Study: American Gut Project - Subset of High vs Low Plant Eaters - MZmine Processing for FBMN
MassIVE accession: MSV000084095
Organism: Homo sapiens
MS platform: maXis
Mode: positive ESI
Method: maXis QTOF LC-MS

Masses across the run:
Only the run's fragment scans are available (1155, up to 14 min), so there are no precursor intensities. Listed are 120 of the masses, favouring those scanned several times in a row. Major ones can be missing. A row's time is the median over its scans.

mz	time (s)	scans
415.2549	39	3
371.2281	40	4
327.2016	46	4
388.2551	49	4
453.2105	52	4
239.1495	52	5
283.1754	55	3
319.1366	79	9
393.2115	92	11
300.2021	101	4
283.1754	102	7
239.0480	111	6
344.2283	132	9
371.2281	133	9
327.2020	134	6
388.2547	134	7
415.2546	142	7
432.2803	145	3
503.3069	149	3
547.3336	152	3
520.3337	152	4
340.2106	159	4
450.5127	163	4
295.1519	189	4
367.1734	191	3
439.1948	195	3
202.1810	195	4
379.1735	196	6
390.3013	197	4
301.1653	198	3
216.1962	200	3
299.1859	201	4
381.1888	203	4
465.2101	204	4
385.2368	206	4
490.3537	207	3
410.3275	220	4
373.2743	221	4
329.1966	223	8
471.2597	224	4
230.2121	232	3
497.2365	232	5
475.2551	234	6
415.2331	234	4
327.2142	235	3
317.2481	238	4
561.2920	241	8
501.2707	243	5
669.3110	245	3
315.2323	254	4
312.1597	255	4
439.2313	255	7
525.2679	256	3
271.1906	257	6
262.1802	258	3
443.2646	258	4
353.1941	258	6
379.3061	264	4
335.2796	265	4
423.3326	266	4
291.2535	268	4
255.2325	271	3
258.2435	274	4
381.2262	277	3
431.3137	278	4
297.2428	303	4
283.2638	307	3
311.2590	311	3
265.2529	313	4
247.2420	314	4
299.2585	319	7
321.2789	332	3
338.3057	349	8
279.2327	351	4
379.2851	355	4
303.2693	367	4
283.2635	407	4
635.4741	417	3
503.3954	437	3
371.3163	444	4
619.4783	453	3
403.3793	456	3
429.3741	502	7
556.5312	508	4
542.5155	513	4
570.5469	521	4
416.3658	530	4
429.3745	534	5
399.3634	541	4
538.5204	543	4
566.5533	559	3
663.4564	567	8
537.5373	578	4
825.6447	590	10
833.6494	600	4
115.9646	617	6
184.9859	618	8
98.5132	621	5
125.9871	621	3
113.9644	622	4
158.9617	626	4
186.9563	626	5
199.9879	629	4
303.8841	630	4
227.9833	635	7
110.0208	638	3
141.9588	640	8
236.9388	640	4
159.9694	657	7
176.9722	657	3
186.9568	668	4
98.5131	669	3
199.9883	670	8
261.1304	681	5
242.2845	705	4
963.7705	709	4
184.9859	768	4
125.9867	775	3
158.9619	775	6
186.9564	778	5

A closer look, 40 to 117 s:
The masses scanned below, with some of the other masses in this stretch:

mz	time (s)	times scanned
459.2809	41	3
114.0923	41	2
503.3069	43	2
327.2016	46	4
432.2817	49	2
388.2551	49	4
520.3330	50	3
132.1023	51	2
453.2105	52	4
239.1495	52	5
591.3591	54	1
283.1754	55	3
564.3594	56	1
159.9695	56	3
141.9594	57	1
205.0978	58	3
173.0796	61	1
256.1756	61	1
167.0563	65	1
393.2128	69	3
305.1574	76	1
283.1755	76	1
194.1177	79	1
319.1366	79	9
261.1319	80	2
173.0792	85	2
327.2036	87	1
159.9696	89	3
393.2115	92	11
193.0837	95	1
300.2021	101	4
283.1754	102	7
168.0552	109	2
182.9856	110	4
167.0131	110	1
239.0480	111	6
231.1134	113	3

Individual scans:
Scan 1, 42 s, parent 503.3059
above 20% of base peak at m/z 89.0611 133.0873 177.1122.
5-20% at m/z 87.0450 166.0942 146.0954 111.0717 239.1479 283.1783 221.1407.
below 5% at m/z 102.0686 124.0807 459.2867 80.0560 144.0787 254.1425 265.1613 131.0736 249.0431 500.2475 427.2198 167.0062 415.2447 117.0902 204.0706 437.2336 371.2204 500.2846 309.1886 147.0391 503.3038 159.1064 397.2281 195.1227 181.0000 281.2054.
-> Composition C22H47O12+; not identified further. This scan alone may not settle the call. (p = 0.94).
Peak assignments: 87.0450: C4H7O2+; 133.0873: C6H13O3+; 177.1122: C8H17O4+; 503.3038: C22H47O12+ precursor

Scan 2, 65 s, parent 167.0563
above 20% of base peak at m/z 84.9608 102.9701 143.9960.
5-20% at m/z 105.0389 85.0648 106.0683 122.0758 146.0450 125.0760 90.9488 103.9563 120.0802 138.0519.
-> Ion formula probably C6H7N4O2+. This spectrum alone may not be enough to confirm it. Some main peaks are unassigned, so the spectrum may be mixed.

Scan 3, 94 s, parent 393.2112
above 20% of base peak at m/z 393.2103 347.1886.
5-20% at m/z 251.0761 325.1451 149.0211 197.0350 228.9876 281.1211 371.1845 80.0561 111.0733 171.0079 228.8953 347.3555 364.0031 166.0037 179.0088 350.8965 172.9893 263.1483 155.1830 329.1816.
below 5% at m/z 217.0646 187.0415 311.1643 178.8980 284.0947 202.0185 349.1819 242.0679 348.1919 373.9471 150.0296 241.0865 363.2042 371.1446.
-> Ion formula probably C16H34NaO9+. Another ion of the same compound would help confirm this.

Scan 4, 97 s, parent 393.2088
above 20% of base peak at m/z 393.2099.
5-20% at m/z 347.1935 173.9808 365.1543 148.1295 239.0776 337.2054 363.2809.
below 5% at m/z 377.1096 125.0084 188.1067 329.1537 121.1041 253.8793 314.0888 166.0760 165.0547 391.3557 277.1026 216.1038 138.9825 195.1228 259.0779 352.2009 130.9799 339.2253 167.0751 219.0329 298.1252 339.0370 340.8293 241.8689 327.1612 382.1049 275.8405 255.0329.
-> Ion formula probably C16H34NaO9+. Another ion of the same compound would help confirm this.

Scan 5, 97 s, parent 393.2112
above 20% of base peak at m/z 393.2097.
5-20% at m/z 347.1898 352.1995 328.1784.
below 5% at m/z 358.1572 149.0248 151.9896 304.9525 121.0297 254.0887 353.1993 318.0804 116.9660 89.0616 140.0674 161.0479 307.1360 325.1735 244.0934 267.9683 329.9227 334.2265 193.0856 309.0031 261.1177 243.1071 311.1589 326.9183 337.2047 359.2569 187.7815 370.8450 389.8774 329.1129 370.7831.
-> Ion formula probably C16H34NaO9+. Another ion of the same compound would help confirm this.

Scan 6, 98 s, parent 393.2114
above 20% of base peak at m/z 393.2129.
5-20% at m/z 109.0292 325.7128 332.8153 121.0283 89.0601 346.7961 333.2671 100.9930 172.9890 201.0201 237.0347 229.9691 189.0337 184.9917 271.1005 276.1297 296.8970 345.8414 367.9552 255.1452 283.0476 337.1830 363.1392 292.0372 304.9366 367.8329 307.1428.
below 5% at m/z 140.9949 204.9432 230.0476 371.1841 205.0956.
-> Ion formula probably C16H34NaO9+. Another ion of the same compound would help confirm this.

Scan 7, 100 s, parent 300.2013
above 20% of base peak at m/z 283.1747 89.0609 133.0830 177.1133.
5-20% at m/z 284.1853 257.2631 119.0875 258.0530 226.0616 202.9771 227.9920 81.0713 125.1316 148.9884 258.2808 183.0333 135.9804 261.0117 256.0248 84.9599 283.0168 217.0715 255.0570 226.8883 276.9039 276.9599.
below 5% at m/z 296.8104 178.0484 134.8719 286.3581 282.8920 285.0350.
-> [M+NH4]+ of C12H26O7; best candidate, uncertain: Hexaethylene glycol, OCCOCCOCCOCCOCCOCCO.

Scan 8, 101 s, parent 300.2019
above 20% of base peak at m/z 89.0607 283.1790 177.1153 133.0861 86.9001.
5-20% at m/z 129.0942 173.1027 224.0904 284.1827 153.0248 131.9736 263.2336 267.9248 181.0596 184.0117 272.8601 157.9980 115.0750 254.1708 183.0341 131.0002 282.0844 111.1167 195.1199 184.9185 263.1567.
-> Ion formula probably C12H30NO7+.

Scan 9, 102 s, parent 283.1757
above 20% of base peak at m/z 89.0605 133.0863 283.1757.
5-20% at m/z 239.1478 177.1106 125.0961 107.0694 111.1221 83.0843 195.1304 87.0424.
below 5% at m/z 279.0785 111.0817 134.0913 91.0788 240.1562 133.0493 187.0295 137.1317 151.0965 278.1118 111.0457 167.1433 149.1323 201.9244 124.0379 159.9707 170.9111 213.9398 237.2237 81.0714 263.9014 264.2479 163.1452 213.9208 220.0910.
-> Elutes with scan 7, and the two masses fit one molecule, C12H26O7, as [M+NH4]+ there and [M+H]+ here. [M+H]+ of C12H26O7; best candidate, uncertain: Hexaethylene glycol, OCCOCCOCCOCCOCCOCCO. This scan alone may not settle the call. (p = 0.54).
Peak assignments: 89.0605: C4H9O2+ (C8H18O5 lost); 111.0817: C7H11O+; 125.0961: C8H13O+; 133.0863: C6H13O3+ (C6H14O4 lost); 283.1757: C12H27O7+ precursor
Candidates for C12H26O7 [M+H]+, with the chance of each: Hexaethylene glycol, OCCOCCOCCOCCOCCOCCO, p=54%; COC(COCCOCCOCCOCCO)OC, p=4%; not listed, p=42%

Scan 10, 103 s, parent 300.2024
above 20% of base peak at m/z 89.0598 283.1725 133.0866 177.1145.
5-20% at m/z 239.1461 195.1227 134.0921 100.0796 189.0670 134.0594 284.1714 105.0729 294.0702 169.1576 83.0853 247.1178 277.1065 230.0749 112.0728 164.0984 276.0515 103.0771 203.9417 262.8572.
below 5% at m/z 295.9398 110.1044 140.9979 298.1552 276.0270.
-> [M+NH4]+ of C12H26O7; best candidate, uncertain: Hexaethylene glycol, OCCOCCOCCOCCOCCOCCO. Another ion of the same compound would help confirm this. (p = 0.54).
Peak assignments: 83.0853: C6H11+; 89.0598: C4H9O2+; 133.0866: C6H13O3+; 195.1227: C8H19O5+ (C4H11NO2 lost); 284.1714: C11H26NO7+ (CH4 lost)

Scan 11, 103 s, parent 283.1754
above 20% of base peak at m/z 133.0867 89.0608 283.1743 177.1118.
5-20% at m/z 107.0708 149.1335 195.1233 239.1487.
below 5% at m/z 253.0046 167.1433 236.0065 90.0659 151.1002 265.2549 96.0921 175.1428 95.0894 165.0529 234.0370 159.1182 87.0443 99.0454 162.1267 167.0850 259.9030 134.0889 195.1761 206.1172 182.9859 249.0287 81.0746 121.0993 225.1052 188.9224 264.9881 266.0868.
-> Appears at about the same time as scan 7, and the two masses fit one molecule, C12H26O7, as [M+NH4]+ there and [M+H]+ here. [M+H]+ of C12H26O7; best candidate, uncertain: Hexaethylene glycol, OCCOCCOCCOCCOCCOCCO. (p = 0.68).
Peak assignments: 89.0608: C4H9O2+ (C8H18O5 lost); 107.0708: C4H11O3+ (C8H16O4 lost); 133.0867: C6H13O3+ (C6H14O4 lost); 149.1335: C11H17+; 167.1433: C11H19O+; 177.1118: C8H17O4+ (C4H10O3 lost); 195.1233: C8H19O5+ (C4H8O2 lost); 239.1487: C10H23O6+ (C2H4O lost); 283.1743: C12H27O7+ precursor
Candidates for C12H26O7 [M+H]+, with the chance of each: Hexaethylene glycol, OCCOCCOCCOCCOCCOCCO, p=68%; not listed, p=32%

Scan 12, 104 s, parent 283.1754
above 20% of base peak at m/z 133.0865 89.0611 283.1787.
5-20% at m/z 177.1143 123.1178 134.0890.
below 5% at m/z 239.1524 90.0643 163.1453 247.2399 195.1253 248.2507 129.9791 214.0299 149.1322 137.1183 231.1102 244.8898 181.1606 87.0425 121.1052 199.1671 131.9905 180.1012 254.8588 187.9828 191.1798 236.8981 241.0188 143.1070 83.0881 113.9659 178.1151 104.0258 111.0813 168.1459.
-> Elutes with scan 7, and the two masses fit one molecule, C12H26O7, as [M+NH4]+ there and [M+H]+ here. [M+H]+ of C12H26O7; best candidate, uncertain: Hexaethylene glycol, OCCOCCOCCOCCOCCOCCO. This scan alone may not settle the call. (p = 0.54).
Peak assignments: 123.1178: C9H15+; 133.0865: C6H13O3+ (C6H14O4 lost); 283.1787: C12H27O7+ precursor
Candidates for C12H26O7 [M+H]+, with the chance of each: Hexaethylene glycol, OCCOCCOCCOCCOCCOCCO, p=54%; COC(COCCOCCOCCOCCO)OC, p=4%; not listed, p=42%

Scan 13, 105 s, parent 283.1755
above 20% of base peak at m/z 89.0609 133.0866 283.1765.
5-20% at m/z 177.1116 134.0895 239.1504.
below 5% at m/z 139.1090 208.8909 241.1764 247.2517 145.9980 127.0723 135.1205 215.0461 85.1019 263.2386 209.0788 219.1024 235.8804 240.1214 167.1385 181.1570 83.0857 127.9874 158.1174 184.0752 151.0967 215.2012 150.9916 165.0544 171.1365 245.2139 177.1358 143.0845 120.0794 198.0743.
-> Elutes with scan 7, and together they fit one molecule, C12H26O7, as [M+NH4]+ there and [M+H]+ here. [M+H]+ of C12H26O7; best candidate, uncertain: Hexaethylene glycol, OCCOCCOCCOCCOCCOCCO. This scan alone may not settle the call. (p = 0.54).
Peak assignments: 89.0609: C4H9O2+ (C8H18O5 lost); 133.0866: C6H13O3+ (C6H14O4 lost); 239.1504: C10H23O6+ (C2H4O lost); 283.1765: C12H27O7+ precursor
Candidates for C12H26O7 [M+H]+, with the chance of each: Hexaethylene glycol, OCCOCCOCCOCCOCCOCCO, p=54%; COC(COCCOCCOCCOCCO)OC, p=4%; not listed, p=42%

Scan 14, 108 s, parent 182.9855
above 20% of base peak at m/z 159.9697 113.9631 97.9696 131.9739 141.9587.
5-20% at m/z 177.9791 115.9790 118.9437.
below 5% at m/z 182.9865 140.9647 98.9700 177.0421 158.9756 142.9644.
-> Reads as inorganic or metal-containing ion. (p = 0.80)

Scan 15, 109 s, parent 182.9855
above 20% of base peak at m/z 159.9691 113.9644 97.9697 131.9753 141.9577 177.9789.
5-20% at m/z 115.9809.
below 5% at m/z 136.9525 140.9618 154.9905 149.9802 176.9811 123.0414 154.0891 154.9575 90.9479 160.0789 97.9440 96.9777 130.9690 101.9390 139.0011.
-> Reads as inorganic or metal-containing ion. (p = 0.80)

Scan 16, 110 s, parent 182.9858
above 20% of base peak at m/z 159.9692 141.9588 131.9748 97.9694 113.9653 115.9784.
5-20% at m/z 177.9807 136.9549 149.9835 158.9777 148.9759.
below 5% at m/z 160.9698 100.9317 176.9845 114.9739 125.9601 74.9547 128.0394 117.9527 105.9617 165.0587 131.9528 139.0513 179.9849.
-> Reads as inorganic or metal-containing ion. (p = 0.80)

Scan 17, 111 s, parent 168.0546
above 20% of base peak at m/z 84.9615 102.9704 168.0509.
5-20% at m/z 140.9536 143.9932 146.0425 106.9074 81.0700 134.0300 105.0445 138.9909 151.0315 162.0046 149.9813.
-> By mass alone: 105.0445 C6H5N2+.

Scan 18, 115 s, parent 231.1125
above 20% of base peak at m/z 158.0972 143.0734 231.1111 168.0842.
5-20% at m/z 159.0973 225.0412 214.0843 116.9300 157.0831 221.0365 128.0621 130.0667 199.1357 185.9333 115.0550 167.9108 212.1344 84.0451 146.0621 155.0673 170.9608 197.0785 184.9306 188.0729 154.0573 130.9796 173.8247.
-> Likely formula C13H14N2O2 ([M+H]+, ion C13H15N2O2+). (p = 0.89).
Peak assignments: 84.0451: C4H6NO+ (C9H9NO lost); 115.0550: C9H7+ (C4H8N2O2 lost); 128.0621: C10H8+•; 143.0734: C10H9N+•; 158.0972: C11H12N+ (C2H3NO2 lost); 231.1111: C13H15N2O2+ precursor
Candidates for C13H14N2O2 [M+H]+, with the chance of each: Tetrahydroharman-3-carboxylic acid, CC1NC(C(=O)O)Cc2c1[nH]c1ccccc21, p=29%; not listed, p=71%

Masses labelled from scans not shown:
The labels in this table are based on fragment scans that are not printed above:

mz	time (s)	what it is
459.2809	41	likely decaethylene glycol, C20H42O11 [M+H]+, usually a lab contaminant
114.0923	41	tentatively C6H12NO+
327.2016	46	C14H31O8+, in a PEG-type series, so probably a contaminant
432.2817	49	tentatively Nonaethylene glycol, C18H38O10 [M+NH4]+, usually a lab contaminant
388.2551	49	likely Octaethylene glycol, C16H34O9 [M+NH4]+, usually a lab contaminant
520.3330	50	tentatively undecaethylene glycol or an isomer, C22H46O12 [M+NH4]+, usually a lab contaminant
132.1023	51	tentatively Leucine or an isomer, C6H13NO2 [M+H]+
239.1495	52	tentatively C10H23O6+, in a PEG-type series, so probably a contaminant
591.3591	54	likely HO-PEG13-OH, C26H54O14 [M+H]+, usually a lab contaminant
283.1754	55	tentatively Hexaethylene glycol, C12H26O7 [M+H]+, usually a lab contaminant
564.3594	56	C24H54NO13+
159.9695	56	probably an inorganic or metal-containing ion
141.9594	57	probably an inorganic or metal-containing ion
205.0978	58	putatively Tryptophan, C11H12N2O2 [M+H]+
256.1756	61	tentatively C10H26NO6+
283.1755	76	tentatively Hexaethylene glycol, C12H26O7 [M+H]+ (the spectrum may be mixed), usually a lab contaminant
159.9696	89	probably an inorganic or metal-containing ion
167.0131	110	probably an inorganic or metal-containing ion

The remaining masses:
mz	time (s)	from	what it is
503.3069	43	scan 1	probably C22H47O12+, in a PEG-type series, so probably a contaminant
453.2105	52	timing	probably [M+K]+ of the molecule that gives 432.2817 (tentatively Nonaethylene glycol), usually a lab contaminant
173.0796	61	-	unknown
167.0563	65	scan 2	tentatively C6H7N4O2+ (the spectrum may be mixed)
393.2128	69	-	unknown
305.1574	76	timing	probably [M+Na]+ of the molecule that gives 283.1755 (tentatively Hexaethylene glycol), usually a lab contaminant
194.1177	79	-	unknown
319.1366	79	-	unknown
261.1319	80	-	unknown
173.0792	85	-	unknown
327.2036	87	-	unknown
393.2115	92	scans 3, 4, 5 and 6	tentatively C16H34NaO9+
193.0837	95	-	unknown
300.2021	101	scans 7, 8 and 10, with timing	probably [M+NH4]+ of the molecule that gives 283.1754 (tentatively Hexaethylene glycol), usually a lab contaminant
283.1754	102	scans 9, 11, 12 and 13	tentatively Hexaethylene glycol, C12H26O7 [M+H]+, usually a lab contaminant
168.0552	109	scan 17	unknown
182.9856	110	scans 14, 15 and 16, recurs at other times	probably an inorganic or metal-containing ion (perhaps background, or a peak's tail)
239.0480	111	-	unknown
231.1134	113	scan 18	probably C13H14N2O2 [M+H]+

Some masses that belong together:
- At 49 s, 2 masses probably come from one molecule, tentatively Nonaethylene glycol (C18H38O10), usually a lab contaminant: 432.2817 [M+NH4]+ and 453.2105 [M+K]+.
- At 76 s, 2 masses probably come from one molecule, tentatively Hexaethylene glycol (C12H26O7), usually a lab contaminant: 283.1755 [M+H]+ and 305.1574 [M+Na]+.
- At 102 s, 2 masses probably come from one molecule, tentatively Hexaethylene glycol (C12H26O7), usually a lab contaminant: 283.1754 [M+H]+ and 300.2021 [M+NH4]+.